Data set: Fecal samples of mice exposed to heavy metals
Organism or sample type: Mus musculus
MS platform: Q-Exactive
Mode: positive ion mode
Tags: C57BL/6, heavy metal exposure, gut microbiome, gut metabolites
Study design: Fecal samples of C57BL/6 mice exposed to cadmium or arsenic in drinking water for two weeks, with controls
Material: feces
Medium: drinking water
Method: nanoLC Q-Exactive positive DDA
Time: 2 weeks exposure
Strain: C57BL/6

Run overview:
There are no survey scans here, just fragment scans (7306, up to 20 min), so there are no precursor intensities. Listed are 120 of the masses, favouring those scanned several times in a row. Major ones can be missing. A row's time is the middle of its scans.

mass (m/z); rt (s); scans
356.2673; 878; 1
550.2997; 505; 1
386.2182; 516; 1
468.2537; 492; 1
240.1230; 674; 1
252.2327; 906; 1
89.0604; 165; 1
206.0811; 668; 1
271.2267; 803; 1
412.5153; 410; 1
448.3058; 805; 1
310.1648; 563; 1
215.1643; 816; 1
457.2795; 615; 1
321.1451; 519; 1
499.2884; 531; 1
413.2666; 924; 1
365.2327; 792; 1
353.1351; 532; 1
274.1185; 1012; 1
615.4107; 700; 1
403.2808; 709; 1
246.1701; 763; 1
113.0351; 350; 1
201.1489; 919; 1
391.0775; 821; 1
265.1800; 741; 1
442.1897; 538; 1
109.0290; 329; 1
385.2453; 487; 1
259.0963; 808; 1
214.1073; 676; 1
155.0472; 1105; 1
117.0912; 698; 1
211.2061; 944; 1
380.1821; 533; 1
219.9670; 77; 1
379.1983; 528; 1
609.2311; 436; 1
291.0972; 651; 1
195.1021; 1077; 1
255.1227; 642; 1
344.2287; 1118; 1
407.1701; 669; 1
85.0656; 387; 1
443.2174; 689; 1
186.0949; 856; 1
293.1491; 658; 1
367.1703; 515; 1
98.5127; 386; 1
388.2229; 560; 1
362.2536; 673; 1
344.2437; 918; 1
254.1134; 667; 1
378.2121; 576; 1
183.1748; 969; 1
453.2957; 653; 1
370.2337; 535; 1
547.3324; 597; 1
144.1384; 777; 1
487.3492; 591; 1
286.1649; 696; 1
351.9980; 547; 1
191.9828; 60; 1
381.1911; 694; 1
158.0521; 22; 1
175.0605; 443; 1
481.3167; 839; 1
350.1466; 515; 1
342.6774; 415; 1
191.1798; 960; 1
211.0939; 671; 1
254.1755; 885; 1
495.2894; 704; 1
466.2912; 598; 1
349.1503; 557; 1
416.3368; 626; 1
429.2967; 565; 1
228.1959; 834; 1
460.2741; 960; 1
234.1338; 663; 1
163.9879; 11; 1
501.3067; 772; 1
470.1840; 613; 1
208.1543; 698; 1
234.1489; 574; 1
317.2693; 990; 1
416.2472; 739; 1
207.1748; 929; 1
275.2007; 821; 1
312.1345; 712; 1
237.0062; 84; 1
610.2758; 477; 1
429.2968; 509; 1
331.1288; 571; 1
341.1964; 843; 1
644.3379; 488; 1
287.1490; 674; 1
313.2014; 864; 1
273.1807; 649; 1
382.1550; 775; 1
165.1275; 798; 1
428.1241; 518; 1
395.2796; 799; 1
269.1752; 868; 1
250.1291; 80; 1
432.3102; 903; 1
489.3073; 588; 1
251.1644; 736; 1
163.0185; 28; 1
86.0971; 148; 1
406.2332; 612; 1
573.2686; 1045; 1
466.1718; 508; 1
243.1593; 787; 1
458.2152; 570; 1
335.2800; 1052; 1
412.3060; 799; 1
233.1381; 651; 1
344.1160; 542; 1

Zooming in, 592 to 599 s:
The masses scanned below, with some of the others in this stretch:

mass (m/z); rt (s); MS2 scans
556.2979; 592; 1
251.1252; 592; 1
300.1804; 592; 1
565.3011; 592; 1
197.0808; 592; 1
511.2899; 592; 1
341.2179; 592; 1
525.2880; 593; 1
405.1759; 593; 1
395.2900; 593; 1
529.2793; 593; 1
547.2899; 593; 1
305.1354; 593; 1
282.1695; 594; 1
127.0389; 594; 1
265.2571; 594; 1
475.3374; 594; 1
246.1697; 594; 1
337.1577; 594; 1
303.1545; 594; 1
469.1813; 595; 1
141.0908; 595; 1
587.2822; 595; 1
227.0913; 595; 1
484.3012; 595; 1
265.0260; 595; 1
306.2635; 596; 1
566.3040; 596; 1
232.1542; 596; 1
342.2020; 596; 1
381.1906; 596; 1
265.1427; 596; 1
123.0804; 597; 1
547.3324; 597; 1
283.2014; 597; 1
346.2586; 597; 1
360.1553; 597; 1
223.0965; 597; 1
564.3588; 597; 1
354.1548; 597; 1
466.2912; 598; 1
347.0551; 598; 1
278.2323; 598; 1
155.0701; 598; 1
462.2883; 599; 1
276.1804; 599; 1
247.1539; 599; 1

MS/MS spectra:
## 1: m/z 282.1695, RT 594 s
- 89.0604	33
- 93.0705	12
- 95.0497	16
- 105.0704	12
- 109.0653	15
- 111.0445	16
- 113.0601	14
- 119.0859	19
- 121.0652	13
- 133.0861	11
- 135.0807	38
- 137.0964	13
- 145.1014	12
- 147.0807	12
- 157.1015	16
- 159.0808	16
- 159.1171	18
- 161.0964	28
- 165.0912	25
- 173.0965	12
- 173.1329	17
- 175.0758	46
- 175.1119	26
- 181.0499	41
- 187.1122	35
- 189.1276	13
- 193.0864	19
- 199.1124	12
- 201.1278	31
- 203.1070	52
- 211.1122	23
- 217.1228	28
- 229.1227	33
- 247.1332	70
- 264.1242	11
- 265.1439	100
Likely formula C15H20O4 ([M+NH4]+, ion C15H24NO4+). Confidence 0.97. Likely class: Prenol lipids.
Assigned peaks:
- 265.1439 C15H21O4+ (loss of NH3)
- 247.1332 C15H19O3+ (loss of H2O + NH3)
- 229.1227 C15H17O2+ (loss of 2 H2O + NH3)
- 217.1228 C14H17O2+
- 211.1122 C15H15O+
- 203.1070 C13H15O2+
- 201.1278 C14H17O+
- 199.1124 C14H15O+
- 193.0864 C11H13O3+ (loss of C4H11NO)
- 189.1276 C13H17O+ (loss of C2H7NO3)
- 187.1122 C13H15O+
- 181.0499 C9H9O4+ (loss of C6H15N)
- 175.1119 C12H15O+ (loss of C3H9NO3)
- 173.1329 C13H17+ (loss of C2H7NO4)
- 173.0965 C12H13O+
- 165.0912 C10H13O2+ (loss of C5H11NO2)
- 161.0964 C11H13O+ (loss of C4H11NO3)
- 159.1171 C12H15+ (loss of C3H9NO4)
- 157.1015 C12H13+
- 147.0807 C10H11O+ (loss of C5H13NO3)
- 145.1014 C11H13+ (loss of C4H11NO4)
- 137.0964 C9H13O+ (loss of C6H11NO3)
- 135.0807 C9H11O+ (loss of C6H13NO3)
- 121.0652 C8H9O+ (loss of C7H15NO3)
- 119.0859 C9H11+ (loss of C6H13NO4)
- 113.0601 C6H9O2+ (loss of C9H15NO2)
- 111.0445 C6H7O2+ (loss of C9H17NO2)
- 109.0653 C7H9O+ (loss of C8H15NO3)
- 105.0704 C8H9+ (loss of C7H15NO4)
- 95.0497 C6H7O+ (loss of C9H17NO3)
- 93.0705 C7H9+ (loss of C8H15NO4)

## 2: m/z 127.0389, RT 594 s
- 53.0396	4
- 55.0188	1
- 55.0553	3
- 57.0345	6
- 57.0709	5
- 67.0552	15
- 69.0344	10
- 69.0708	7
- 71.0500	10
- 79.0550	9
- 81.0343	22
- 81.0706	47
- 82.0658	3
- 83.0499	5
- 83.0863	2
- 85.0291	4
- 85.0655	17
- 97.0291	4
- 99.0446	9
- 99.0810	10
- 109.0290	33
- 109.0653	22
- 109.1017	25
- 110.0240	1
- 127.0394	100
Ion formula C6H7O3+; adduct and structure open.

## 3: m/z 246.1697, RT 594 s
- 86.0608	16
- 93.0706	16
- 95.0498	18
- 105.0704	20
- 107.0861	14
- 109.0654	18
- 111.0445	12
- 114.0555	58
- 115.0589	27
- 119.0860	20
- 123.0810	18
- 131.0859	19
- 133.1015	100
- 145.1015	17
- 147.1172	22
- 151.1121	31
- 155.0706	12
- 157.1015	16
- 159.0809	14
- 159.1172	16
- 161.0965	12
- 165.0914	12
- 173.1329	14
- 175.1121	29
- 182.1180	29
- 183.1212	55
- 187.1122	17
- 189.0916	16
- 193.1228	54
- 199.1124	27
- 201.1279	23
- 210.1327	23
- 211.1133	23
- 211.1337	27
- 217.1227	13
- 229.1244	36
Ion formula C12H24NO4+; adduct and structure open. Confidence 1.00.
Assigned peaks:
- 211.1337 C12H19O3+ (loss of H2O + NH3)
- 193.1228 C12H17O2+ (loss of 2 H2O + NH3)
- 182.1180 C10H16NO2+
- 175.1121 C12H15O+
- 165.0914 C10H13O2+
- 161.0965 C11H13O+
- 157.1015 C12H13+
- 151.1121 C10H15O+
- 147.1172 C11H15+
- 145.1015 C11H13+
- 133.1015 C10H13+
- 131.0859 C10H11+
- 123.0810 C8H11O+
- 119.0860 C9H11+
- 111.0445 C6H7O2+
- 109.0654 C7H9O+
- 107.0861 C8H11+
- 105.0704 C8H9+
- 95.0498 C6H7O+
- 93.0706 C7H9+

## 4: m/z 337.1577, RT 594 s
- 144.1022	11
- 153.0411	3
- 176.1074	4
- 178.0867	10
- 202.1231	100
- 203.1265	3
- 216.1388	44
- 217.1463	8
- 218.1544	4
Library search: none. Formula candidates: C17H25N2O3S+, score 0.16.

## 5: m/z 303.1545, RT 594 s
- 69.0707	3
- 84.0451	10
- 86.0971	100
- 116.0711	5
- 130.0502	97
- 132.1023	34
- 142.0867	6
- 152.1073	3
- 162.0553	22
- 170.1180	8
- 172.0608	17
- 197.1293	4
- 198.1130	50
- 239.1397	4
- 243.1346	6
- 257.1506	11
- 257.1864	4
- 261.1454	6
Likely formula C13H22N2O6 ([M+H]+, ion C13H23N2O6+). Confidence 0.97. Likely class: Carboxylic acids and derivatives.
Assigned peaks:
- 261.1454 C11H21N2O5+ (loss of C2H2O)
- 257.1506 C12H21N2O4+ (loss of CH2O2)
- 243.1346 C11H19N2O4+ (loss of C2H4O2)
- 198.1130 C10H16NO3+ (loss of C3H7NO3)
- 197.1293 C10H17N2O2+ (loss of C3H6O4)
- 172.0608 C7H10NO4+ (loss of C6H13NO2)
- 170.1180 C9H16NO2+ (loss of C4H7NO4)
- 162.0553 C9H8NO2+
- 142.0867 C7H12NO2+ (loss of C6H11NO4)
- 132.1023 C6H14NO2+ (loss of C7H9NO4)
- 130.0502 C5H8NO3+ (loss of C8H15NO3)
- 116.0711 C5H10NO2+ (loss of C8H13NO4)
- 86.0971 C5H12N+
- 84.0451 C4H6NO+
Candidates for C13H22N2O6 [M+H]+, with the chance of each:
- CC(=O)NC(CCC(=O)NC(CC(C)C)C(=O)O)C(=O)O (in silico), p=19%
- not listed, p=81%

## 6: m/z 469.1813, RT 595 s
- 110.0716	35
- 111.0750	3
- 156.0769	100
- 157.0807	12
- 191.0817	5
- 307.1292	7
Ion formula probably C21H29N2O10+. A better scan would help confirm this.

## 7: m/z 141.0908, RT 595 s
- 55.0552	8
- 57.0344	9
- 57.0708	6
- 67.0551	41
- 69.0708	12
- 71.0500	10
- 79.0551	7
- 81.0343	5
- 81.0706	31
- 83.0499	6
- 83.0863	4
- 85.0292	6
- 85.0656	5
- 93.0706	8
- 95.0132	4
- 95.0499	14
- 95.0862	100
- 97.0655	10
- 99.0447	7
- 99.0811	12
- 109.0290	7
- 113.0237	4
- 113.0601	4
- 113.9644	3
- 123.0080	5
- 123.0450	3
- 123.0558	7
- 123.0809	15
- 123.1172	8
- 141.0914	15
Likely formula C8H12O2 ([M+H]+, ion C8H13O2+). Confidence 0.81.
Assigned peaks:
- 141.0914 C8H13O2+ precursor
- 123.0809 C8H11O+ (loss of H2O)
- 113.0601 C6H9O2+ (loss of C2H4)
- 99.0811 C6H11O+ (loss of C2H2O)
- 99.0447 C5H7O2+ (loss of C3H6)
- 97.0655 C6H9O+ (loss of C2H4O)
- 95.0862 C7H11+ (loss of CH2O2)
- 95.0499 C6H7O+ (loss of C2H6O)
- 93.0706 C7H9+ (loss of CH4O2)
- 85.0656 C5H9O+ (loss of C3H4O)
- 85.0292 C4H5O2+ (loss of C4H8)
- 83.0499 C5H7O+ (loss of C3H6O)
- 81.0706 C6H9+ (loss of C2H4O2)
- 81.0343 C5H5O+ (loss of C3H8O)
- 79.0551 C6H7+ (loss of C2H6O2)
- 71.0500 C4H7O+ (loss of C4H6O)
- 69.0708 C5H9+ (loss of C3H4O2)
- 67.0551 C5H7+ (loss of C3H6O2)
- 57.0708 C4H9+ (loss of C4H4O2)
- 57.0344 C3H5O+ (loss of C5H8O)
- 55.0552 C4H7+ (loss of C4H6O2)

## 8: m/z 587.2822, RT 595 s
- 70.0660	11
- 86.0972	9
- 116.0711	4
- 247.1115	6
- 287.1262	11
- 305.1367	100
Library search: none. No formula scored well. Fragments with one fitting formula: 86.0972 C5H12N+, 70.0660 C4H8N+.

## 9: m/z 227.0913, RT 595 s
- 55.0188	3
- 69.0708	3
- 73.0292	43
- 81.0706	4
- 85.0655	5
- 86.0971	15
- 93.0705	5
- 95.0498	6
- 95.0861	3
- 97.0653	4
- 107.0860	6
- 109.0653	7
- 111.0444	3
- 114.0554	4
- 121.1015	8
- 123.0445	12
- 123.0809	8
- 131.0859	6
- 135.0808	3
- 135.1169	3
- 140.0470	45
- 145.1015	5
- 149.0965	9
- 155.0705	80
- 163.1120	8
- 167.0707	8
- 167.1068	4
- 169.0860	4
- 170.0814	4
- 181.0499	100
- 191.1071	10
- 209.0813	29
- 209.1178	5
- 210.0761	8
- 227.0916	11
Formula C11H14O5 ([M+H]+), rings plus double bonds: 5. No structure assigned.
Assigned peaks:
- 227.0916 C11H15O5+ precursor
- 209.0813 C11H13O4+ (loss of H2O)
- 181.0499 C9H9O4+ (loss of C2H6O)
- 169.0860 C9H13O3+ (loss of C2H2O2)
- 167.0707 C9H11O3+ (loss of C2H4O2)
- 155.0705 C8H11O3+ (loss of C3H4O2)
- 149.0965 C10H13O+ (loss of CH2O4)
- 140.0470 C7H8O3+•
- 131.0859 C10H11+ (loss of CH4O5)
- 123.0809 C8H11O+ (loss of C3H4O4)
- 123.0445 C7H7O2+ (loss of C4H8O3)
- 121.1015 C9H13+ (loss of C2H2O5)
- 109.0653 C7H9O+ (loss of C4H6O4)
- 107.0860 C8H11+ (loss of C3H4O5)
- 95.0498 C6H7O+ (loss of C5H8O4)
- 93.0705 C7H9+ (loss of C4H6O5)
- 85.0655 C5H9O+ (loss of C6H6O4)
- 73.0292 C3H5O2+ (loss of C8H10O3)

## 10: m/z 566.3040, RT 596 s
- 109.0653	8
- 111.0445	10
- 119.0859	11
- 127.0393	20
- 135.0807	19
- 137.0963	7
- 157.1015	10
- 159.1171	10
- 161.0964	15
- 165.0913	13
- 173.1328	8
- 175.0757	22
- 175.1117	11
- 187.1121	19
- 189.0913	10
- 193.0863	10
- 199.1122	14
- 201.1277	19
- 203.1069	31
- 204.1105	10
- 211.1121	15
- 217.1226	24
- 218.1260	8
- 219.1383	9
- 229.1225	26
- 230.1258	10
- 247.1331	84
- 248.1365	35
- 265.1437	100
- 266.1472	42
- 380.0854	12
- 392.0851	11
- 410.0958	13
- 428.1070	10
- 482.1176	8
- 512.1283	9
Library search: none. No formula scored well. Fragments with one fitting formula: 173.1328 C13H17+, 159.1171 C12H15+, 157.1015 C12H13+, 119.0859 C9H11+.

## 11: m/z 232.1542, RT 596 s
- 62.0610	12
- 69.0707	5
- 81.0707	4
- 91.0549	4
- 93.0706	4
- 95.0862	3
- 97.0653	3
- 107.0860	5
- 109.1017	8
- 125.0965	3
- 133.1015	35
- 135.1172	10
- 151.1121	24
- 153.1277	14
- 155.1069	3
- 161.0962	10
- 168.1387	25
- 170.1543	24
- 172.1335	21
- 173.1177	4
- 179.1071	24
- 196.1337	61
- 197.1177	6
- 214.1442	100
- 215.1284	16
Ion formula C11H22NO4+; adduct and structure open. Confidence 1.00.
Assigned peaks:
- 215.1284 C11H19O4+ (loss of NH3)
- 214.1442 C11H20NO3+ (loss of H2O)
- 197.1177 C11H17O3+ (loss of H2O + NH3)
- 196.1337 C11H18NO2+ (loss of 2 H2O)
- 179.1071 C11H15O2+ (loss of 2 H2O + NH3)
- 172.1335 C9H18NO2+ (loss of C2H4O2)
- 170.1543 C10H20NO+ (loss of CH2O3)
- 168.1387 C10H18NO+ (loss of CH2O2 + H2O)
- 161.0962 C11H13O+
- 153.1277 C10H17O+ (loss of CH5NO3)
- 151.1121 C10H15O+
- 135.1172 C10H15+
- 133.1015 C10H13+
- 109.1017 C8H13+ (loss of C3H9NO4)
- 107.0860 C8H11+
- 69.0707 C5H9+ (loss of C6H13NO4)
- 62.0610 C2H8NO+ (loss of C9H14O3)

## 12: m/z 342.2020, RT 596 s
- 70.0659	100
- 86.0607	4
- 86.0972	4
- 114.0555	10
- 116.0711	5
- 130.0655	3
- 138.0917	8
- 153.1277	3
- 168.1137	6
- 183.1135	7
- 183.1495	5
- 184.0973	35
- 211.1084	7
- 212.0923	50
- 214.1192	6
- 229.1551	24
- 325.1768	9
Likely formula C16H27N3O5 ([M+H]+, ion C16H28N3O5+). Confidence 0.99. Likely class: Carboxylic acids and derivatives.
Assigned peaks:
- 325.1768 C16H25N2O5+ (loss of NH3)
- 229.1551 C11H21N2O3+ (loss of C5H7NO2)
- 214.1192 C9H16N3O3+ (loss of C7H12O2)
- 212.0923 C10H14NO4+ (loss of C6H14N2O)
- 211.1084 C10H15N2O3+ (loss of C6H13NO2)
- 184.0973 C9H14NO3+ (loss of C7H14N2O2)
- 183.1495 C10H19N2O+ (loss of C6H9NO4)
- 183.1135 C9H15N2O2+ (loss of C7H13NO3)
- 168.1137 C8H14N3O+ (loss of C8H14O4)
- 138.0917 C8H12NO+
- 116.0711 C5H10NO2+
- 114.0555 C5H8NO2+
- 86.0972 C5H12N+
- 70.0659 C4H8N+

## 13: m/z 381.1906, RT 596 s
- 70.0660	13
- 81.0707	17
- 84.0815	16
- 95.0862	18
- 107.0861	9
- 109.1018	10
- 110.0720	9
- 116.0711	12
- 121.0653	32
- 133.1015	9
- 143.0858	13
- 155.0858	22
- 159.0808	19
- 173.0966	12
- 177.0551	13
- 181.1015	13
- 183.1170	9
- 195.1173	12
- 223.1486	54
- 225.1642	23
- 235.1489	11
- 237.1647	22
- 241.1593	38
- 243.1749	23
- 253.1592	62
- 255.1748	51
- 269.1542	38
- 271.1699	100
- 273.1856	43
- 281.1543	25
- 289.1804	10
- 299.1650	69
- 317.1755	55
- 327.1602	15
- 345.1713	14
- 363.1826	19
Formula C20H28O7 ([M+H]+), rings plus double bonds: 7. No structure assigned.
Assigned peaks:
- 363.1826 C20H27O6+ (loss of H2O)
- 345.1713 C20H25O5+ (loss of 2 H2O)
- 327.1602 C20H23O4+ (loss of 3 H2O)
- 317.1755 C19H25O4+ (loss of CH2O2 + H2O)
- 299.1650 C19H23O3+
- 289.1804 C18H25O3+ (loss of C2H4O4)
- 281.1543 C19H21O2+
- 273.1856 C18H25O2+ (loss of C2H4O5)
- 271.1699 C18H23O2+ (loss of C2H6O5)
- 269.1542 C18H21O2+
- 255.1748 C18H23O+ (loss of C2H6O6)
- 253.1592 C18H21O+
- 243.1749 C17H23O+ (loss of C3H6O6)
- 241.1593 C17H21O+ (loss of C3H8O6)
- 237.1647 C18H21+
- 235.1489 C18H19+
- 225.1642 C17H21+ (loss of C3H8O7)
- 223.1486 C17H19+
- 195.1173 C15H15+
- 183.1170 C14H15+ (loss of C6H14O7)
- 181.1015 C14H13+
- 177.0551 C10H9O3+
- 173.0966 C12H13O+
- 159.0808 C11H11O+
- 155.0858 C12H11+
- 143.0858 C11H11+
- 133.1015 C10H13+
- 121.0653 C8H9O+
- 109.1018 C8H13+
- 107.0861 C8H11+
- 95.0862 C7H11+
- 81.0707 C6H9+

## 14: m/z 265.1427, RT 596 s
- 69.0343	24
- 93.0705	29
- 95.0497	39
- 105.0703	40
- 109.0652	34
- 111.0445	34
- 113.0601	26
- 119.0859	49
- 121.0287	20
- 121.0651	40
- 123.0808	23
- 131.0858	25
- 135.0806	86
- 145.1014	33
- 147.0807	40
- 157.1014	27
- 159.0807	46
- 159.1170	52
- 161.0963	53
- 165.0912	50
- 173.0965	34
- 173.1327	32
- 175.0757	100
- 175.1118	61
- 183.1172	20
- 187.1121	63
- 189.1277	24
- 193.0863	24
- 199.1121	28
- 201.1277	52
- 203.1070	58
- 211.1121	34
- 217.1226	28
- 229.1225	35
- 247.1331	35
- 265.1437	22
Ion formula C15H21O4+; adduct and structure open. Confidence 1.00.
Assigned peaks:
- 265.1437 C15H21O4+ precursor
- 247.1331 C15H19O3+ (loss of H2O)
- 229.1225 C15H17O2+ (loss of 2 H2O)
- 217.1226 C14H17O2+ (loss of CH4O2)
- 211.1121 C15H15O+ (loss of 3 H2O)
- 203.1070 C13H15O2+ (loss of C2H6O2)
- 201.1277 C14H17O+ (loss of CH2O2 + H2O)
- 199.1121 C14H15O+
- 193.0863 C11H13O3+ (loss of C4H8O)
- 189.1277 C13H17O+ (loss of C2H4O3)
- 187.1121 C13H15O+ (loss of C2H6O3)
- 183.1172 C14H15+
- 175.1118 C12H15O+ (loss of C3H6O3)
- 175.0757 C11H11O2+ (loss of C4H10O2)
- 173.1327 C13H17+ (loss of C2H4O4)
- 173.0965 C12H13O+ (loss of C3H8O3)
- 165.0912 C10H13O2+ (loss of C5H8O2)
- 161.0963 C11H13O+ (loss of C4H8O3)
- 159.1170 C12H15+ (loss of C3H6O4)
- 159.0807 C11H11O+ (loss of C4H10O3)
- 157.1014 C12H13+ (loss of C3H8O4)
- 147.0807 C10H11O+ (loss of C5H10O3)
- 145.1014 C11H13+ (loss of C4H8O4)
- 135.0806 C9H11O+ (loss of C6H10O3)
- 131.0858 C10H11+ (loss of C5H10O4)
- 123.0808 C8H11O+ (loss of C7H10O3)
- 121.0651 C8H9O+ (loss of C7H12O3)
- 121.0287 C7H5O2+ (loss of C8H16O2)
- 119.0859 C9H11+ (loss of C6H10O4)
- 113.0601 C6H9O2+ (loss of C9H12O2)
- 111.0445 C6H7O2+ (loss of C9H14O2)
- 109.0652 C7H9O+ (loss of C8H12O3)
- 105.0703 C8H9+ (loss of C7H12O4)
- 95.0497 C6H7O+ (loss of C9H14O3)
- 93.0705 C7H9+ (loss of C8H12O4)
- 69.0343 C4H5O+ (loss of C11H16O3)

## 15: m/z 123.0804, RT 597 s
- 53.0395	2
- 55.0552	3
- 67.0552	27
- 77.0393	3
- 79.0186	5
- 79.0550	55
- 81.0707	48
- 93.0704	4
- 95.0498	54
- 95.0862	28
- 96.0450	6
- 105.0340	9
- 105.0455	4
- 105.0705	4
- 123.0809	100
Ion formula C8H11O+; adduct and structure open. Confidence 1.00.
Assigned peaks:
- 123.0809 C8H11O+ precursor
- 105.0705 C8H9+ (loss of H2O)
- 95.0862 C7H11+ (loss of CO)
- 95.0498 C6H7O+ (loss of C2H4)
- 93.0704 C7H9+ (loss of CH2O)
- 81.0707 C6H9+ (loss of C2H2O)
- 79.0550 C6H7+ (loss of C2H4O)
- 79.0186 C5H3O+ (loss of C3H8)
- 77.0393 C6H5+ (loss of C2H6O)
- 67.0552 C5H7+ (loss of C3H4O)
- 55.0552 C4H7+ (loss of C4H4O)
- 53.0395 C4H5+ (loss of C4H6O)

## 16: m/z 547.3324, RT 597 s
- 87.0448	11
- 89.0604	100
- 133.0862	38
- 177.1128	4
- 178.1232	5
[M+H]+ of C24H50O13, probably dodecaethylene glycol, OCCOCCOCCOCCOCCOCCOCCOCCOCCOCCOCCOCCO. Confidence 0.84. Likely class: Organooxygen compounds.
Assigned peaks:
- 133.0862 C6H13O3+ (piece *CCOCCOCCO)
- 89.0604 C4H9O2+ (piece *CCOCCO)
- 87.0448 C4H7O2+
Candidates for C24H50O13 [M+H]+, with the chance of each:
- dodecaethylene glycol, OCCOCCOCCOCCOCCOCCOCCOCCOCCOCCOCCOCCO, p=84%
- not listed, p=16%

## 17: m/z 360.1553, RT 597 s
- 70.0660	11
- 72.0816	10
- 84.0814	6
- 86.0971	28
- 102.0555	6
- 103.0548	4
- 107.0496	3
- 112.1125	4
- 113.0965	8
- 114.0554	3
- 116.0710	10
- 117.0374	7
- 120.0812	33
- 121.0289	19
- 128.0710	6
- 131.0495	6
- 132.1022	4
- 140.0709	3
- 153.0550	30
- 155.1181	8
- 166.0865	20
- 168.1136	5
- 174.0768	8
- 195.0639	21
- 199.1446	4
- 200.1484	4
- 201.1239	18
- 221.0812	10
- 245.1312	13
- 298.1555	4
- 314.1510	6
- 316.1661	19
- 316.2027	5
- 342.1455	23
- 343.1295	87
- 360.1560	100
Ion formula C18H22N3O5+; adduct and structure open. Confidence 0.98.
Assigned peaks:
- 360.1560 C18H22N3O5+ precursor
- 343.1295 C18H19N2O5+ (loss of NH3)
- 342.1455 C18H20N3O4+ (loss of H2O)
- 316.1661 C17H22N3O3+ (loss of CO2)
- 314.1510 C17H20N3O3+ (loss of CH2O2)
- 298.1555 C17H20N3O2+ (loss of CH2O3)
- 221.0812 C12H13O4+ (loss of C6H9N3O)
- 201.1239 C9H17N2O3+ (loss of C9H5NO2)
- 195.0639 C8H9N3O3+•
- 174.0768 C7H12NO4+ (loss of C11H10N2O)
- 168.1136 C8H14N3O+ (loss of C10H8O4)
- 166.0865 C9H12NO2+ (loss of C9H10N2O3)
- 155.1181 C8H15N2O+
- 153.0550 C8H9O3+
- 132.1022 C6H14NO2+
- 131.0495 C9H7O+
- 128.0710 C6H10NO2+
- 121.0289 C7H5O2+
- 120.0812 C8H10N+
- 116.0710 C5H10NO2+
- 113.0965 C7H13O+
- 112.1125 C7H14N+
- 107.0496 C7H7O+
- 103.0548 C8H7+
- 102.0555 C4H8NO2+
- 86.0971 C5H12N+
- 84.0814 C5H10N+
- 72.0816 C4H10N+
- 70.0660 C4H8N+

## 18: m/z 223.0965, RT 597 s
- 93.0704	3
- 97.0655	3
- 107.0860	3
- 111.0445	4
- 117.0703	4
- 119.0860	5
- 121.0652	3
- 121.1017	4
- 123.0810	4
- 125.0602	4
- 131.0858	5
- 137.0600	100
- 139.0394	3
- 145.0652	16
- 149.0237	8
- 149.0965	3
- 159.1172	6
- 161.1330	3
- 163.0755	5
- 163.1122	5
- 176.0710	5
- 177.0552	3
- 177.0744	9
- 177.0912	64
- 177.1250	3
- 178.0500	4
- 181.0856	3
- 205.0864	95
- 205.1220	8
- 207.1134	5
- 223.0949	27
Ion formula C12H15O4+; adduct and structure open. May be an in-source fragment. Confidence 0.99.
Assigned peaks:
- 223.0949 C12H15O4+ precursor
- 205.0864 C12H13O3+ (loss of H2O)
- 177.0912 C11H13O2+ (loss of CH2O2)
- 163.0755 C10H11O2+ (loss of C2H4O2)
- 149.0237 C8H5O3+ (loss of C4H10O)
- 145.0652 C10H9O+ (loss of C2H6O3)
- 137.0600 C8H9O2+ (loss of C4H6O2)
- 131.0858 C10H11+ (loss of C2H4O4)
- 125.0602 C7H9O2+ (loss of C5H6O2)
- 123.0810 C8H11O+ (loss of C4H4O3)
- 121.1017 C9H13+ (loss of C3H2O4)
- 119.0860 C9H11+ (loss of C3H4O4)
- 117.0703 C9H9+ (loss of C3H6O4)

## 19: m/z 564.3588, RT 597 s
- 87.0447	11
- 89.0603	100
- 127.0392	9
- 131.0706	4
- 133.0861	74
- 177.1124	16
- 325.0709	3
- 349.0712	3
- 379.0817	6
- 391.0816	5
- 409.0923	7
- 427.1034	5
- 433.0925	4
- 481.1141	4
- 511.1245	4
Comes out with scan 16, and together they fit one molecule, C24H50O13, as [M+H]+ there and [M+NH4]+ here. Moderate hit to dodecaethylene glycol, O(CCO)CCOCCOCCOCCOCCOCCOCCOCCOCCOCCOCCO; C24H50O13 as [M+NH4]+. The formula is firmer than the structure. Compound class: Organic oxygen compounds / Organooxygen compounds.
Assigned peaks:
- 177.1124 C8H17O4+
- 133.0861 C6H13O3+
- 131.0706 C6H11O3+
- 89.0603 C4H9O2+
- 87.0447 C4H7O2+

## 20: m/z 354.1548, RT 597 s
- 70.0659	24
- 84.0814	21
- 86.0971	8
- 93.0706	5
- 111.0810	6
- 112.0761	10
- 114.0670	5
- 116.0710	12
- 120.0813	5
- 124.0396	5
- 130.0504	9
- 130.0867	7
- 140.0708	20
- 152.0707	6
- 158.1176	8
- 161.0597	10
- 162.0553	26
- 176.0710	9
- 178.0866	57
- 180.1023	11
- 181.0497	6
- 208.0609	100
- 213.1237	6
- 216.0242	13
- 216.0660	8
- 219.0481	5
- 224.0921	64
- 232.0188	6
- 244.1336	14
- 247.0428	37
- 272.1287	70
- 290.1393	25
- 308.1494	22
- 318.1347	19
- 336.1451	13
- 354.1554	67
Likely formula C17H23NO7 ([M+H]+, ion C17H24NO7+). Confidence 0.94.
Assigned peaks:
- 354.1554 C17H24NO7+ precursor
- 336.1451 C17H22NO6+ (loss of H2O)
- 318.1347 C17H20NO5+ (loss of 2 H2O)
- 308.1494 C16H22NO5+ (loss of CH2O2)
- 290.1393 C16H20NO4+ (loss of CH2O2 + H2O)
- 272.1287 C16H18NO3+
- 244.1336 C15H18NO2+ (loss of C2H6O5)
- 224.0921 C11H14NO4+ (loss of C6H10O3)
- 208.0609 C10H10NO4+ (loss of C7H14O3)
- 181.0497 C9H9O4+ (loss of C8H15NO3)
- 180.1023 C10H14NO2+ (loss of C7H10O5)
- 178.0866 C10H12NO2+ (loss of C7H12O5)
- 176.0710 C10H10NO2+ (loss of C7H14O5)
- 162.0553 C9H8NO2+ (loss of C8H16O5)
- 161.0597 C10H9O2+ (loss of C7H15NO5)
- 158.1176 C8H16NO2+ (loss of C9H8O5)
- 152.0707 C8H10NO2+
- 140.0708 C7H10NO2+
- 130.0867 C6H12NO2+
- 130.0504 C5H8NO3+
- 124.0396 C6H6NO2+
- 120.0813 C8H10N+
- 116.0710 C5H10NO2+
- 112.0761 C6H10NO+
- 111.0810 C7H11O+
- 93.0706 C7H9+
- 86.0971 C5H12N+
- 84.0814 C5H10N+
- 70.0659 C4H8N+

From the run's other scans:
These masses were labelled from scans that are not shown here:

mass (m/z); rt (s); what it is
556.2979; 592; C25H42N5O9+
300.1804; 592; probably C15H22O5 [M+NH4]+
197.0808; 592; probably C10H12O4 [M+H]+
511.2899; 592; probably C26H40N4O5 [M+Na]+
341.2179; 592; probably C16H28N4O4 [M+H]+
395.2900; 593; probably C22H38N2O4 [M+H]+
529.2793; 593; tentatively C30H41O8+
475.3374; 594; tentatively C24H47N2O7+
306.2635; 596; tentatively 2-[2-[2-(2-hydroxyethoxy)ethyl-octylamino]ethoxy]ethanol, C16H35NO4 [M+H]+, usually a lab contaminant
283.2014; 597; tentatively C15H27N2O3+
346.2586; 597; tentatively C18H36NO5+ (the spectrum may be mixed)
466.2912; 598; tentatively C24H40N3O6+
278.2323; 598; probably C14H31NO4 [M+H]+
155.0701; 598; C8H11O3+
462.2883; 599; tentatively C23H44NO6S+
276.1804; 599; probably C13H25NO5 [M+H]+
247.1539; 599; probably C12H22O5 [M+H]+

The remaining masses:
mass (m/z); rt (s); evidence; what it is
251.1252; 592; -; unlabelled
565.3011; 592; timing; probably [2M+H]+ of the molecule that gives 300.1804 (C15H22O5)
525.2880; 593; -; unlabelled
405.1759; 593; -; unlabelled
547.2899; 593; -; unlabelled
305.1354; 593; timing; probably [M+Na]+ of the molecule that gives 300.1804 (C15H22O5)
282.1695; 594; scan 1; probably C15H20O4 [M+NH4]+
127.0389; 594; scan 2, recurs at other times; probably C6H7O3+ (perhaps background, or a peak's tail)
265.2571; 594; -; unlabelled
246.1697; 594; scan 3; C12H24NO4+
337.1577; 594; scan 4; unlabelled
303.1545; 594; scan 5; probably C13H22N2O6 [M+H]+
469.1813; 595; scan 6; tentatively C21H29N2O10+
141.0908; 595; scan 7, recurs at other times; probably C8H12O2 [M+H]+ (perhaps background, or a peak's tail)
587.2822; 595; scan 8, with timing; probably [2M+Na]+ of the molecule that gives 300.1804 (C15H22O5)
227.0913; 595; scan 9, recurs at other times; probably C11H14O5 [M+H]+ (perhaps background, or a peak's tail)
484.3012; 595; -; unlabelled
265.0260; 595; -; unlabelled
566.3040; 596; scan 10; unlabelled
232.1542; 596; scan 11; C11H22NO4+
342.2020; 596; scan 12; probably C16H27N3O5 [M+H]+
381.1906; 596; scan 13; probably C20H28O7 [M+H]+
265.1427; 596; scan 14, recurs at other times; C15H21O4+ (perhaps background, or a peak's tail)
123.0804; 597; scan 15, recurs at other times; C8H11O+ (perhaps background, or a peak's tail)
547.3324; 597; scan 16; likely dodecaethylene glycol, C24H50O13 [M+H]+, usually a lab contaminant
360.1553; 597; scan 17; C18H22N3O5+
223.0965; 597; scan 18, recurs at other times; C12H15O4+ (perhaps background, or a peak's tail)
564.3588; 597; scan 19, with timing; probably [M+NH4]+ of the molecule that gives 547.3324 (likely dodecaethylene glycol), usually a lab contaminant
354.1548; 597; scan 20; probably C17H23NO7 [M+H]+
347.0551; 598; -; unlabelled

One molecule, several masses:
- At 592 s, 4 masses probably come from one molecule, C15H22O5: 300.1804 [M+NH4]+, 305.1354 [M+Na]+, 565.3011 [2M+H]+ and 587.2822 [2M+Na]+.
- At 597 s, 2 masses probably come from one molecule, likely dodecaethylene glycol (C24H50O13), usually a lab contaminant: 547.3324 [M+H]+ and 564.3588 [M+NH4]+.